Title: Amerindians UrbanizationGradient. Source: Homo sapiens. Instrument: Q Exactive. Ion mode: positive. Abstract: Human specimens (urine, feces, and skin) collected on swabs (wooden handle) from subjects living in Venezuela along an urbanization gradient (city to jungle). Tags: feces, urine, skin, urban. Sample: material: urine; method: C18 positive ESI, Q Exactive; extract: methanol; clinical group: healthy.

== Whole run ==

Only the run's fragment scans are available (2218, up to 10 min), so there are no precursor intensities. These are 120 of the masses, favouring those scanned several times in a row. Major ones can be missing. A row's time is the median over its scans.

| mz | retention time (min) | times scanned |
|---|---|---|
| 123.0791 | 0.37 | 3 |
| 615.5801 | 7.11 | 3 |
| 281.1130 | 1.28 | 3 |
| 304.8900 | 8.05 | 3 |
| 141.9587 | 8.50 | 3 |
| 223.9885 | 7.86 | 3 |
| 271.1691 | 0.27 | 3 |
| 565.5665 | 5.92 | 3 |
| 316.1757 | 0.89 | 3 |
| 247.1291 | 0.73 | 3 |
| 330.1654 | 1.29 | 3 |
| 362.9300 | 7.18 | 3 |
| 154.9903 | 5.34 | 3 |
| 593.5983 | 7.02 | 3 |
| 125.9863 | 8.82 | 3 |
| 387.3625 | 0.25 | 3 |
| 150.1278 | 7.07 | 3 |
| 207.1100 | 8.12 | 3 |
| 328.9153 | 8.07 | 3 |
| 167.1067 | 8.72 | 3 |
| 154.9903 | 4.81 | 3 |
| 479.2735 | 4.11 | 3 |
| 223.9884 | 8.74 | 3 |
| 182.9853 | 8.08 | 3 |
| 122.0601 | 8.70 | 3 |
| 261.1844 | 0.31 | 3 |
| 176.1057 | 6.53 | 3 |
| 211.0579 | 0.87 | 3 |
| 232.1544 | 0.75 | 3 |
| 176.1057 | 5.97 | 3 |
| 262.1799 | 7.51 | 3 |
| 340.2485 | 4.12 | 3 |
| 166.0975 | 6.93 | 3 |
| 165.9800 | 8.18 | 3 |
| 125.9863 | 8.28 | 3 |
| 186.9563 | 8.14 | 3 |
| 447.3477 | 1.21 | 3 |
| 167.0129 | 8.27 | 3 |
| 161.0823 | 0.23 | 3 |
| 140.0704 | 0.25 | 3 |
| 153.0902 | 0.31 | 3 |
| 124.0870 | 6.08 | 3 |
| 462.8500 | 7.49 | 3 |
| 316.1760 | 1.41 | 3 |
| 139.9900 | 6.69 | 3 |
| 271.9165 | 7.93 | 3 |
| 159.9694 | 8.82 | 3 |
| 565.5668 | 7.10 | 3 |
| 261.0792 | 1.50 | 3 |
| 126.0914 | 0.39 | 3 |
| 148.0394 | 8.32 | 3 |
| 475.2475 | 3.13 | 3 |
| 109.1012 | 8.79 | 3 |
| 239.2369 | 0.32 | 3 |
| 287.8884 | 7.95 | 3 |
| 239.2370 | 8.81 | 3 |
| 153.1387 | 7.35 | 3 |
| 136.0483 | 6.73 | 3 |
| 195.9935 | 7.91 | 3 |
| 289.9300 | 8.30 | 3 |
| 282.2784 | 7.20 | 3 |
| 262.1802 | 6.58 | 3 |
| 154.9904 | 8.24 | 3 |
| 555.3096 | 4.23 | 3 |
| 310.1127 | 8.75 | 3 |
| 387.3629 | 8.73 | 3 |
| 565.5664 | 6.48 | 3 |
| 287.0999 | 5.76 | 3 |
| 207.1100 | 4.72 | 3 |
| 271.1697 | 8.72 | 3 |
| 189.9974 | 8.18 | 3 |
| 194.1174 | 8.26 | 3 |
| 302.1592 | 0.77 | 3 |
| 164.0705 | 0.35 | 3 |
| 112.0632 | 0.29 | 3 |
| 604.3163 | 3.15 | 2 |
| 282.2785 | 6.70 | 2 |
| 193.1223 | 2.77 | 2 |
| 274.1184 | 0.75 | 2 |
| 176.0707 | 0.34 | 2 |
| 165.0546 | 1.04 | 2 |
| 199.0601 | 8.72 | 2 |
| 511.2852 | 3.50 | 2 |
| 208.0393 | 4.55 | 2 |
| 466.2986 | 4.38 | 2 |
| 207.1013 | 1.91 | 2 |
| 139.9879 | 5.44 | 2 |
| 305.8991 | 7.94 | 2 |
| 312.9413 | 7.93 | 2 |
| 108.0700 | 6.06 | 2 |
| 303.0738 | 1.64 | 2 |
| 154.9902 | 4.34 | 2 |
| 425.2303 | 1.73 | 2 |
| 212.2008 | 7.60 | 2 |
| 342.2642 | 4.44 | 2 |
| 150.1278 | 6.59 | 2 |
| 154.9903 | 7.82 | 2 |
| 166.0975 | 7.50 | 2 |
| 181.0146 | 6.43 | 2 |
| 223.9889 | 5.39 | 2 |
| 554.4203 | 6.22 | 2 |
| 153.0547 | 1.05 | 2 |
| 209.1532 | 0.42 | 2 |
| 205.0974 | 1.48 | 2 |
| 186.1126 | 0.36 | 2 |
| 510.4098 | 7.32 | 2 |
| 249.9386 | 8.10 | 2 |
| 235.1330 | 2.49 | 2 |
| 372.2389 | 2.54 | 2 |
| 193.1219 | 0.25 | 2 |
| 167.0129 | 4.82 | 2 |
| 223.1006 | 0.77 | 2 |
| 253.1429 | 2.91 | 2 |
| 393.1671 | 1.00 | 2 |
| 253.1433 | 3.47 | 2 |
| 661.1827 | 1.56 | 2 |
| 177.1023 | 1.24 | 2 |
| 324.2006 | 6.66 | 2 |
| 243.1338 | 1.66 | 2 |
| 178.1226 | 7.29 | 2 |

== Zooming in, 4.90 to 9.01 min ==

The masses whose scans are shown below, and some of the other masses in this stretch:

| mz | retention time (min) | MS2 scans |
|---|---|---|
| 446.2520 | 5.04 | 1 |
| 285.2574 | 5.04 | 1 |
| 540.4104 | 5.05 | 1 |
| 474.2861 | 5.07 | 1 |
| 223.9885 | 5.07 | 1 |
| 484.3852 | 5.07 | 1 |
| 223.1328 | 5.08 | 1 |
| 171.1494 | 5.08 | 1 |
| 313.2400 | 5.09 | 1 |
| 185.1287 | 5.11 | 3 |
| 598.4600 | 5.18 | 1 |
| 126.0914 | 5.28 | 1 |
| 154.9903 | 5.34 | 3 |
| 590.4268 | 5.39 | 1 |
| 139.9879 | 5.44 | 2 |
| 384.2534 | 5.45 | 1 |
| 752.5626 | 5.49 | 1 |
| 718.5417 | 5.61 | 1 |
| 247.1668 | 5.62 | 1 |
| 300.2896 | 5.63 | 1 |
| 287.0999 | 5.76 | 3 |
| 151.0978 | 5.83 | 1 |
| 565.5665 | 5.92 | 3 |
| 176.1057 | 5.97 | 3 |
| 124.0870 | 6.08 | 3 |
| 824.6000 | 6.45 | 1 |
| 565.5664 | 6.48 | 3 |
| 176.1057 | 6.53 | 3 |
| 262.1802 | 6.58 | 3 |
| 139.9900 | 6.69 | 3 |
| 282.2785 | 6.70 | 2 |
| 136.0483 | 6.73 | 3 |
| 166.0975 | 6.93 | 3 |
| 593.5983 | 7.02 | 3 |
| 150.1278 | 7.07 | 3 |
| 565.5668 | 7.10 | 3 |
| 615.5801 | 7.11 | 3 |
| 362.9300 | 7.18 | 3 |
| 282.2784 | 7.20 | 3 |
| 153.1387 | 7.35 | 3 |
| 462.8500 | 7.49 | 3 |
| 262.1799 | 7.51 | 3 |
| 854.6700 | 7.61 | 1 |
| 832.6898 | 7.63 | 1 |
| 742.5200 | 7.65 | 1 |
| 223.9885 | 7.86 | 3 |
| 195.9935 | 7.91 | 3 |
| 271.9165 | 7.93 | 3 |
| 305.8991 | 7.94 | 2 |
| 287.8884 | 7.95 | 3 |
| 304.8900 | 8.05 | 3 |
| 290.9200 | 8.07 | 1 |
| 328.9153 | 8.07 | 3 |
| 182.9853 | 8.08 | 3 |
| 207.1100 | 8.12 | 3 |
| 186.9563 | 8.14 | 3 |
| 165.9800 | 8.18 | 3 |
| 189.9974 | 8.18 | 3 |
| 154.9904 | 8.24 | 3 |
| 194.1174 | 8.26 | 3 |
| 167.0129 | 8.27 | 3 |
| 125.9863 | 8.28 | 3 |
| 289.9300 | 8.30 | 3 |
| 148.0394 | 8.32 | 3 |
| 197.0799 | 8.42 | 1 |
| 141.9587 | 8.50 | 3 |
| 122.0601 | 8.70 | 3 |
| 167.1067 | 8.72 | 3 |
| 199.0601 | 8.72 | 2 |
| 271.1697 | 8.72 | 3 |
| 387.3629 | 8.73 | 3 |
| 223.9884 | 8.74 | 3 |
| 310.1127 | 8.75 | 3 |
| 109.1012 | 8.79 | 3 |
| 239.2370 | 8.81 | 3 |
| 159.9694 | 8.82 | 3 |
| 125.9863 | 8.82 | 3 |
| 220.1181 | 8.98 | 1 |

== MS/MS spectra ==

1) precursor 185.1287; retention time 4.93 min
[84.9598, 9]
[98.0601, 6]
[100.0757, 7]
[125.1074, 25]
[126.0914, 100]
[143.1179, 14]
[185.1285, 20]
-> Likely formula C9H16N2O2 ([M+H]+, ion C9H17N2O2+). Confidence 0.88.
Structure candidates for C9H16N2O2 [M+H]+, most likely first: N-[3-(2-oxopyrrolidin-1-yl)propyl]acetamide, CC(=O)NCCCN1CCCC1=O 0.43 | none of these 0.57
Fragment ions: 98.0601 = C5H8NO+ | 100.0757 = C5H10NO+ | 125.1074 = C7H13N2+ | 126.0914 = C7H12NO+ | 143.1179 = C7H15N2O+ | 185.1285 = C9H17N2O2+ (precursor)

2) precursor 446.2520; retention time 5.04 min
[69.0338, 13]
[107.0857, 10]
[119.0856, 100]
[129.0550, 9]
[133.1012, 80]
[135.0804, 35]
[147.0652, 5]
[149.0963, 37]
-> Likely formula C25H32O6 ([M+NH4]+, ion C25H36NO6+). Confidence 0.80.
Structure candidates for C25H32O6 [M+NH4]+, most likely first: Cc1ccc(C2OC3COC(c4ccc(C(C)C)cc4)OC3C(C(O)CO)O2)cc1C 0.12 | Cc1ccc(C2OCC3OC(c4ccc(C(C)C)cc4)OC(C(O)CO)C3O2)cc1C 0.04 | none of these 0.84
Fragment ions: 69.0338 = C4H5O+ | 107.0857 = C8H11+ | 119.0856 = C9H11+ | 129.0550 = C6H9O3+ | 133.1012 = C10H13+ | 135.0804 = C9H11O+ | 147.0652 = C6H11O4+ | 149.0963 = C10H13O+

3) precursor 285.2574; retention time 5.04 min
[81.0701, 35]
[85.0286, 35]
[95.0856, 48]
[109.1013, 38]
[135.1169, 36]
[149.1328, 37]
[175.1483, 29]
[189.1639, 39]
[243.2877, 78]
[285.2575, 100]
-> Fragments with one fitting formula: 149.1328 C11H17+, 135.1169 C10H15+, 109.1013 C8H13+, 95.0856 C7H11+, 85.0286 C4H5O2+, 81.0701 C6H9+.

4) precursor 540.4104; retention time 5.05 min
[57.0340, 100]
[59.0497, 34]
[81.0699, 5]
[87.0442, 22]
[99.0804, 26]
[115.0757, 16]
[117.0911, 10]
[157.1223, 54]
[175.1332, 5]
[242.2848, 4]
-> Likely formula C27H54O9 ([M+NH4]+, ion C27H58NO9+). Confidence 0.88.
Structure candidates for C27H54O9 [M+NH4]+, most likely first: C=CCOCC(C)OCC(C)OCC(C)OCC(C)OCC(C)OCC(C)OCC(C)OCC(C)O (in silico) 0.19 | C=CCOC(C)COC(C)COC(C)COC(C)COC(C)COC(C)COC(C)COC(C)CO (in silico) 0.03 | none of these 0.78
Fragment ions: 57.0340 = C3H5O+ | 59.0497 = C3H7O+ | 81.0699 = C6H9+ | 87.0442 = C4H7O2+ | 99.0804 = C6H11O+ | 115.0757 = C6H11O2+ | 117.0911 = C6H13O2+ | 157.1223 = C9H17O2+ | 175.1332 = C9H19O3+ | 242.2848 = C16H36N+

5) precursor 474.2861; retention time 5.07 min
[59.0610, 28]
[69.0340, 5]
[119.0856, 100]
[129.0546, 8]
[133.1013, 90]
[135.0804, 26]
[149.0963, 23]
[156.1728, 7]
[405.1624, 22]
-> Ion formula probably C27H40NO6+. Confidence 0.81.
Fragment ions: 69.0340 = C4H5O+ | 119.0856 = C9H11+ | 129.0546 = C6H9O3+ | 133.1013 = C10H13+ | 135.0804 = C9H11O+ | 149.0963 = C10H13O+

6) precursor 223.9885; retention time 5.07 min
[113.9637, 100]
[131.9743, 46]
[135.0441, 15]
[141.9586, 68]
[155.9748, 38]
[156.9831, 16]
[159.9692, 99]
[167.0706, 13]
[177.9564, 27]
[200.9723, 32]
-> Likely inorganic or metal-containing ion. Confidence 0.80.

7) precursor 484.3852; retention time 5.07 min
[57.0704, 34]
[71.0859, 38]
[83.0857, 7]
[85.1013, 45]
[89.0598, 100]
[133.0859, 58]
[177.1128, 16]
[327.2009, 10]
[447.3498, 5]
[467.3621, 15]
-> [M+NH4]+ of C24H50O8; a weak lead is CCCCCCCCCCOCCOCCOCCOCCOCCOCCOCCO or something close to it. Confidence 0.67.
Fragment ions: 57.0704 = C4H9+ | 71.0859 = C5H11+ | 83.0857 = C6H11+ | 85.1013 = C6H13+ | 89.0598 = C4H9O2+ | 133.0859 = C6H13O3+ | 177.1128 = C8H17O4+ | 327.2009 = C14H31O8+

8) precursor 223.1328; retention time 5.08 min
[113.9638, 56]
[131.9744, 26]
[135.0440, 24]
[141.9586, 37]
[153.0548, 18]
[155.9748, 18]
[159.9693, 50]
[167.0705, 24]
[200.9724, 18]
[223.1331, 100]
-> The ion is C13H19O3+. This scan alone may not settle the call. Some main peaks are unassigned, so the spectrum may be mixed.

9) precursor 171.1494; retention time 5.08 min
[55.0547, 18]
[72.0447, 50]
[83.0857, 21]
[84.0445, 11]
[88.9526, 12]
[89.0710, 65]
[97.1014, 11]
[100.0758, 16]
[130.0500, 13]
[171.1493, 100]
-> [M+H]+ of C9H18N2O; a weak lead is 3-Cyclohexyl-1,1-dimethylurea, CN(C)C(=O)NC1CCCCC1 or something close to it. Confidence 0.56.
Structure candidates for C9H18N2O [M+H]+, most likely first: 3-Cyclohexyl-1,1-dimethylurea, CN(C)C(=O)NC1CCCCC1 0.44 | none of these 0.56
Fragment ions: 55.0547 = C4H7+ | 72.0447 = C3H6NO+ | 83.0857 = C6H11+ | 84.0445 = C4H6NO+ | 89.0710 = C3H9N2O+ | 97.1014 = C7H13+ | 100.0758 = C5H10NO+ | 171.1493 = C9H19N2O+ (precursor)

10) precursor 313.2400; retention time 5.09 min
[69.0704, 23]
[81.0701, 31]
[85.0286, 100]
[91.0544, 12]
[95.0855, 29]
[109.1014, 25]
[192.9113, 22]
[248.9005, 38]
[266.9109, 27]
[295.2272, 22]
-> Fragments with one fitting formula: 109.1014 C8H13+, 95.0855 C7H11+, 91.0544 C7H7+, 85.0286 C4H5O2+, 81.0701 C6H9+, 69.0704 C5H9+.

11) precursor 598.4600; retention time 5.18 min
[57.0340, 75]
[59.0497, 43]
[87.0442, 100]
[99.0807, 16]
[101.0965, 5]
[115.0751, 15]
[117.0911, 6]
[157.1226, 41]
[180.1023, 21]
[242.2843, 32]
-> Ranked ion formulas (unconfirmed): C34H65NO5P+, score 0.24; C41H60NO2+, score 0.14. Fragments with one fitting formula: 157.1226 C9H17O2+, 99.0807 C6H11O+, 87.0442 C4H7O2+, 59.0497 C3H7O+, 57.0340 C3H5O+.

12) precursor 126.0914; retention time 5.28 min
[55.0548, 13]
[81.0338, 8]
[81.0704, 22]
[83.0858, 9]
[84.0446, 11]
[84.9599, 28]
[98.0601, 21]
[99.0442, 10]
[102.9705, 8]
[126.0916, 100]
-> The ion is C7H12NO+. May be an in-source fragment. Confidence 0.94.
Fragment ions: 55.0548 = C4H7+ | 81.0338 = C5H5O+ | 81.0704 = C6H9+ | 83.0858 = C6H11+ | 84.0446 = C4H6NO+ | 98.0601 = C5H8NO+ | 126.0916 = C7H12NO+ (precursor)

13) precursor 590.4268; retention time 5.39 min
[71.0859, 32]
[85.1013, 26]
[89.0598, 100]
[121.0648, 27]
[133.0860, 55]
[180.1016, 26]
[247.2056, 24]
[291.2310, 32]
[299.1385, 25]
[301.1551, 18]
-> The ion is C31H60NO9+. Confidence 1.00.
Fragment ions: 71.0859 = C5H11+ | 85.1013 = C6H13+ | 121.0648 = C8H9O+ | 180.1016 = C10H14NO2+ | 247.2056 = C17H27O+ | 291.2310 = C19H31O2+

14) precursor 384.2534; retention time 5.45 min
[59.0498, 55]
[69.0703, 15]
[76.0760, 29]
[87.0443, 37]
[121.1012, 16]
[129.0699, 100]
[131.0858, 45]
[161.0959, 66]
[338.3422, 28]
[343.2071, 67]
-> The ion is C24H34NO3+. Confidence 0.93.
Fragment ions: 59.0498 = C3H7O+ | 69.0703 = C5H9+ | 87.0443 = C4H7O2+ | 121.1012 = C9H13+ | 129.0699 = C10H9+ | 131.0858 = C10H11+ | 161.0959 = C11H13O+

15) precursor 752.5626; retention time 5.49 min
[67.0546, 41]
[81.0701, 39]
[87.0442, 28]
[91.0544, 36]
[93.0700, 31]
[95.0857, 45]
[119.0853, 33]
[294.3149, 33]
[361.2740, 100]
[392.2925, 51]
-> [M+H]+ of C43H78NO7P. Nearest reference: PE O-38:5; the fit is partial.
Fragment ions: 91.0544 = C7H7+ | 93.0700 = C7H9+ | 95.0857 = C7H11+ | 119.0853 = C9H11+ | 294.3149 = C20H40N+ | 361.2740 = C23H37O3+ | 392.2925 = C20H43NO4P+

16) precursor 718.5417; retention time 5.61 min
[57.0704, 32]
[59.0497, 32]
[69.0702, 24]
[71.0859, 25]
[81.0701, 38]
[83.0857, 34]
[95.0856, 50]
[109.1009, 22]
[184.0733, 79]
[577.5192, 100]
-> The ion is C39H77NO8P+. Confidence 1.00.
Fragment ions: 57.0704 = C4H9+ | 59.0497 = C3H7O+ | 69.0702 = C5H9+ | 71.0859 = C5H11+ | 81.0701 = C6H9+ | 83.0857 = C6H11+ | 95.0856 = C7H11+ | 109.1009 = C8H13+ | 184.0733 = C5H15NO4P+ | 577.5192 = C37H69O4+

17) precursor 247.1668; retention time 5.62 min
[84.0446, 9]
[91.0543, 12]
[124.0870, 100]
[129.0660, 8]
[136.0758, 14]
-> Ion formula probably C12H19N6+. The call may need more than this one scan. Confidence 0.75.
Fragment ions: 91.0543 = C7H7+ | 124.0870 = C6H10N3+

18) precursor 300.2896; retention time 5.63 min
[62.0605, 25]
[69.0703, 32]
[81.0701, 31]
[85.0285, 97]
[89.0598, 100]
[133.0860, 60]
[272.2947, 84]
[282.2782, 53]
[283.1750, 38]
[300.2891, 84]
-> [M+H]+ of C18H37NO2; a weak lead is Palmitoylethanolamide, CCCCCCCCCCCCCCCC(=O)NCCO or something close to it. Confidence 0.59.
Structure candidates for C18H37NO2 [M+H]+, most likely first: Palmitoylethanolamide, CCCCCCCCCCCCCCCC(=O)NCCO 0.27 | none of these 0.73
Fragment ions: 62.0605 = C2H8NO+ | 69.0703 = C5H9+ | 81.0701 = C6H9+ | 85.0285 = C4H5O2+ | 272.2947 = C17H38NO+ | 282.2782 = C18H36NO+ | 300.2891 = C18H38NO2+ (precursor)

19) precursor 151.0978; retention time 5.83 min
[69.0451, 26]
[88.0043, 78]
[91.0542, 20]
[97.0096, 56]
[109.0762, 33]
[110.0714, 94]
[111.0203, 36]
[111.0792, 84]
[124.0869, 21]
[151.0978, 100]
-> The ion is C7H11N4+. Confidence 0.96.
Fragment ions: 69.0451 = C3H5N2+ | 109.0762 = C6H9N2+ | 110.0714 = C5H8N3+ | 124.0869 = C6H10N3+ | 151.0978 = C7H11N4+ (precursor)

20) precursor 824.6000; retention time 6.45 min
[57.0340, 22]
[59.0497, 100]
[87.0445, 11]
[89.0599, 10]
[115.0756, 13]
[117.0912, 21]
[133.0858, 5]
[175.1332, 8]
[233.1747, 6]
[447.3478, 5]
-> Fragments with one fitting formula: 117.0912 C6H13O2+, 115.0756 C6H11O2+, 89.0599 C4H9O2+, 87.0445 C4H7O2+, 59.0497 C3H7O+, 57.0340 C3H5O+.

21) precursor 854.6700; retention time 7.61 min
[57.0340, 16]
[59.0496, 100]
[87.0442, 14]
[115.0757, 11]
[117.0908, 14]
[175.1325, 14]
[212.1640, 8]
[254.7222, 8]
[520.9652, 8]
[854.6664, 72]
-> Probably HexCer 41:0;O4, C47H93NO10, as [M+Na]+. This ion alone may not settle the call. Confidence 0.84.
Fragment ions: 57.0340 = C3H5O+ | 59.0496 = C3H7O+ | 87.0442 = C4H7O2+ | 115.0757 = C6H11O2+ | 117.0908 = C6H13O2+ | 175.1325 = C9H19O3+ | 212.1640 = C12H22NO2+ | 854.6664 = C47H93NNaO10+ (precursor)

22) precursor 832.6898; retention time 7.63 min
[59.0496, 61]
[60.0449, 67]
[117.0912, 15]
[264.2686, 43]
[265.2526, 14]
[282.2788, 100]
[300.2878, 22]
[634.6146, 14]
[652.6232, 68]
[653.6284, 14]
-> Comes out with scan 21, and together they fit one molecule, C47H93NO10, as [M+Na]+ there and [M+H]+ here. Lipid HexCer 41:0;O4 (C47H93NO10, [M+H]+); chains and positions are not fixed. Confidence 0.90.
Fragment ions: 59.0496 = C3H7O+ | 60.0449 = C2H6NO+ | 117.0912 = C6H13O2+ | 264.2686 = C18H34N+ | 265.2526 = C18H33O+ | 282.2788 = C18H36NO+ | 634.6146 = C41H80NO3+ | 652.6232 = C41H82NO4+

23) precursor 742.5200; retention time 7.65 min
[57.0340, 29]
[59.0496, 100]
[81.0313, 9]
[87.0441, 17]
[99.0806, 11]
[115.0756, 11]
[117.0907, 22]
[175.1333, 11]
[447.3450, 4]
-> Fragments with one fitting formula: 115.0756 C6H11O2+, 99.0806 C6H11O+, 87.0441 C4H7O2+, 59.0496 C3H7O+, 57.0340 C3H5O+.

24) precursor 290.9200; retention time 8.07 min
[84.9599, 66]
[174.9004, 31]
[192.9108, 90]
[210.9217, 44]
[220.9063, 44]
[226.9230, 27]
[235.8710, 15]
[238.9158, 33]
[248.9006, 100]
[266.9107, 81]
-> Likely inorganic or metal-containing ion. Confidence 0.80.

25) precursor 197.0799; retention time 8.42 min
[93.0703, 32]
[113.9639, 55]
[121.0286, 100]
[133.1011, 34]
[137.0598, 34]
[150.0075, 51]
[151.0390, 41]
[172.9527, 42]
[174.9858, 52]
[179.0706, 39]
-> Precursor loses H2O to 179.0706, C2H6O to 151.0390, C2H4O2 to 137.0598. Fragments with one fitting formula: 93.0703 C7H9+.

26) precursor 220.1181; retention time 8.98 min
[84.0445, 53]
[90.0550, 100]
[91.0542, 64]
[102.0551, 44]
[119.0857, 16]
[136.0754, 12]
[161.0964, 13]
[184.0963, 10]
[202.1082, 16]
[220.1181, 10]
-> Ion formula probably C9H18NO5+. The call may need more than this one scan. Confidence 0.72.
Fragment ions: 84.0445 = C4H6NO+ | 90.0550 = C3H8NO2+ | 91.0542 = C7H7+ | 102.0551 = C4H8NO2+ | 136.0754 = C8H10NO+ | 184.0963 = C9H14NO3+ | 202.1082 = C9H16NO4+ | 220.1181 = C9H18NO5+ (precursor)

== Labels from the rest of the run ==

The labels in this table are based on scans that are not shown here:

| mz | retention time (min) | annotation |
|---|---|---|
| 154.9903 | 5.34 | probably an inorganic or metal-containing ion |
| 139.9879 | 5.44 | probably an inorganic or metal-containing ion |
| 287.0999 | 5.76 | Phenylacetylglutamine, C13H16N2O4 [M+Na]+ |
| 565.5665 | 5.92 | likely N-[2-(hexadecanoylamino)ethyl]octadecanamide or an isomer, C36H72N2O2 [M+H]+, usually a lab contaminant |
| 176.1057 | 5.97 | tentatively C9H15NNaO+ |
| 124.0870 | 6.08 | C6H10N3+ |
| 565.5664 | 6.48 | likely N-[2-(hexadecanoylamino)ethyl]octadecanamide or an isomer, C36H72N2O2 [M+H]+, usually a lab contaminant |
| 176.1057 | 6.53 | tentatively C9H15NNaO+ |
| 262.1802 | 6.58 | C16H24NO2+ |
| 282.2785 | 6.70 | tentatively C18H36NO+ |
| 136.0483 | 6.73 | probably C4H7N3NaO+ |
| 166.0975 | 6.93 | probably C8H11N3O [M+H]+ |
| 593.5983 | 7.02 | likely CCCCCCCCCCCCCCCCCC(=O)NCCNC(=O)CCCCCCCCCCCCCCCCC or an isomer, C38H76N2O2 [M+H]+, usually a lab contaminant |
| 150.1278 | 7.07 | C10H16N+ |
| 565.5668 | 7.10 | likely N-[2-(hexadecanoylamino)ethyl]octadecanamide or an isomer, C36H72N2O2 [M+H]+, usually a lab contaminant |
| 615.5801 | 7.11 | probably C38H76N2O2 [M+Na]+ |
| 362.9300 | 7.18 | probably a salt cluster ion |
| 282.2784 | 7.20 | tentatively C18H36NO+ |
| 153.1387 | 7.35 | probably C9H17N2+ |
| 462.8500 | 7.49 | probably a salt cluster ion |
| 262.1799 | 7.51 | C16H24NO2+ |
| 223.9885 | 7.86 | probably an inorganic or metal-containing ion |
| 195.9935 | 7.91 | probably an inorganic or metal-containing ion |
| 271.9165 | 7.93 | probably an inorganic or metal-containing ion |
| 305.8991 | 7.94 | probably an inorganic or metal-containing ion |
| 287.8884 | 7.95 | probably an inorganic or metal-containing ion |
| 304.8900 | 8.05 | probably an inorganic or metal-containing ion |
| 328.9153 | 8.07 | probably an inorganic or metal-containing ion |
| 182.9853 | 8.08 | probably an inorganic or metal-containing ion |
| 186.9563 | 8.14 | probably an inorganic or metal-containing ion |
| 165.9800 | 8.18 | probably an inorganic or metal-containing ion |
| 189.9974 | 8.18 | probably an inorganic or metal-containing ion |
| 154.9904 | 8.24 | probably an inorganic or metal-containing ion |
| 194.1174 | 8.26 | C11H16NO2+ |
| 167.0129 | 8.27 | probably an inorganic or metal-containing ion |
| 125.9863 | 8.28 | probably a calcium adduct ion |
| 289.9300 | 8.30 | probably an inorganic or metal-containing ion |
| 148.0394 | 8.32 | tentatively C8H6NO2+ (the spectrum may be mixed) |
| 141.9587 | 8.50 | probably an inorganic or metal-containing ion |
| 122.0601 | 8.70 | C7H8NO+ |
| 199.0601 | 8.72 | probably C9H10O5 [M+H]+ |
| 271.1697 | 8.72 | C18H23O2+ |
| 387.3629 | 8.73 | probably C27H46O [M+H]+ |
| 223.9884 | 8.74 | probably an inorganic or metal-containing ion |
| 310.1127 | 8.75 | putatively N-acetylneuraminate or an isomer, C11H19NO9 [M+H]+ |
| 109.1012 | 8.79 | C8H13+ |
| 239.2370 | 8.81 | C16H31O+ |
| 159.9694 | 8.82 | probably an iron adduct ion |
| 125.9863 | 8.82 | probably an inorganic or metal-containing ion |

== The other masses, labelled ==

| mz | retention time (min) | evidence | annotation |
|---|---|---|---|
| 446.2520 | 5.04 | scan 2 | probably C25H32O6 [M+NH4]+ |
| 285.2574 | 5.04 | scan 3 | not assigned |
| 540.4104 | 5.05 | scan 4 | probably C27H54O9 [M+NH4]+ |
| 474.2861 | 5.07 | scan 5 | tentatively C27H40NO6+ |
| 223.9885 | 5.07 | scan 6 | probably an inorganic or metal-containing ion |
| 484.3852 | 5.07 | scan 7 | tentatively CCCCCCCCCCOCCOCCOCCOCCOCCOCCOCCO or an isomer, C24H50O8 [M+NH4]+, usually a lab contaminant |
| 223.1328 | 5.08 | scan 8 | probably C13H19O3+ (the spectrum may be mixed) |
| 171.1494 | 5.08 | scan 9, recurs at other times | tentatively 3-Cyclohexyl-1,1-dimethylurea or an isomer, C9H18N2O [M+H]+ (perhaps background, or a peak's tail) |
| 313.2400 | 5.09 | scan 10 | not assigned |
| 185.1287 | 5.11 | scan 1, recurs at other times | probably C9H16N2O2 [M+H]+ (perhaps background, or a peak's tail) |
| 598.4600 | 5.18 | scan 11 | not assigned |
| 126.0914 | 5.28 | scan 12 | C7H12NO+ |
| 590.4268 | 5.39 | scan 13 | C31H60NO9+ |
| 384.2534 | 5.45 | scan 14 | C24H34NO3+ |
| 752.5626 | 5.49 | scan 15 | tentatively PE O-38:5 or an isomer, C43H78NO7P [M+H]+ |
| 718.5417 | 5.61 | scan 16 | C39H77NO8P+ |
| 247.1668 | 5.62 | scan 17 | tentatively C12H19N6+ |
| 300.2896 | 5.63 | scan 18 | tentatively Palmitoylethanolamide or an isomer, C18H37NO2 [M+H]+ |
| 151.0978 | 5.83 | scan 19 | C7H11N4+ |
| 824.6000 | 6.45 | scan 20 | not assigned |
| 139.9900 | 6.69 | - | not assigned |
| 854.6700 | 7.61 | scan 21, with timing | probably [M+Na]+ of the molecule that gives 832.6898 (HexCer 41:0;O4) |
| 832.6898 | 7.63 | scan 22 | HexCer 41:0;O4, C47H93NO10 [M+H]+ |
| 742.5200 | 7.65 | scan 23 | not assigned |
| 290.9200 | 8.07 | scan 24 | probably an inorganic or metal-containing ion |
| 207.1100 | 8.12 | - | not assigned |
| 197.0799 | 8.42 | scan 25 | not assigned |
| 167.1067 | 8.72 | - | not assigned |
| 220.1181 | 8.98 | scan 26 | tentatively C9H18NO5+ |

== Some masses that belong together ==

- At 7.63 min, 2 masses probably come from one molecule, HexCer 41:0;O4 (C47H93NO10): 832.6898 [M+H]+ and 854.6700 [M+Na]+.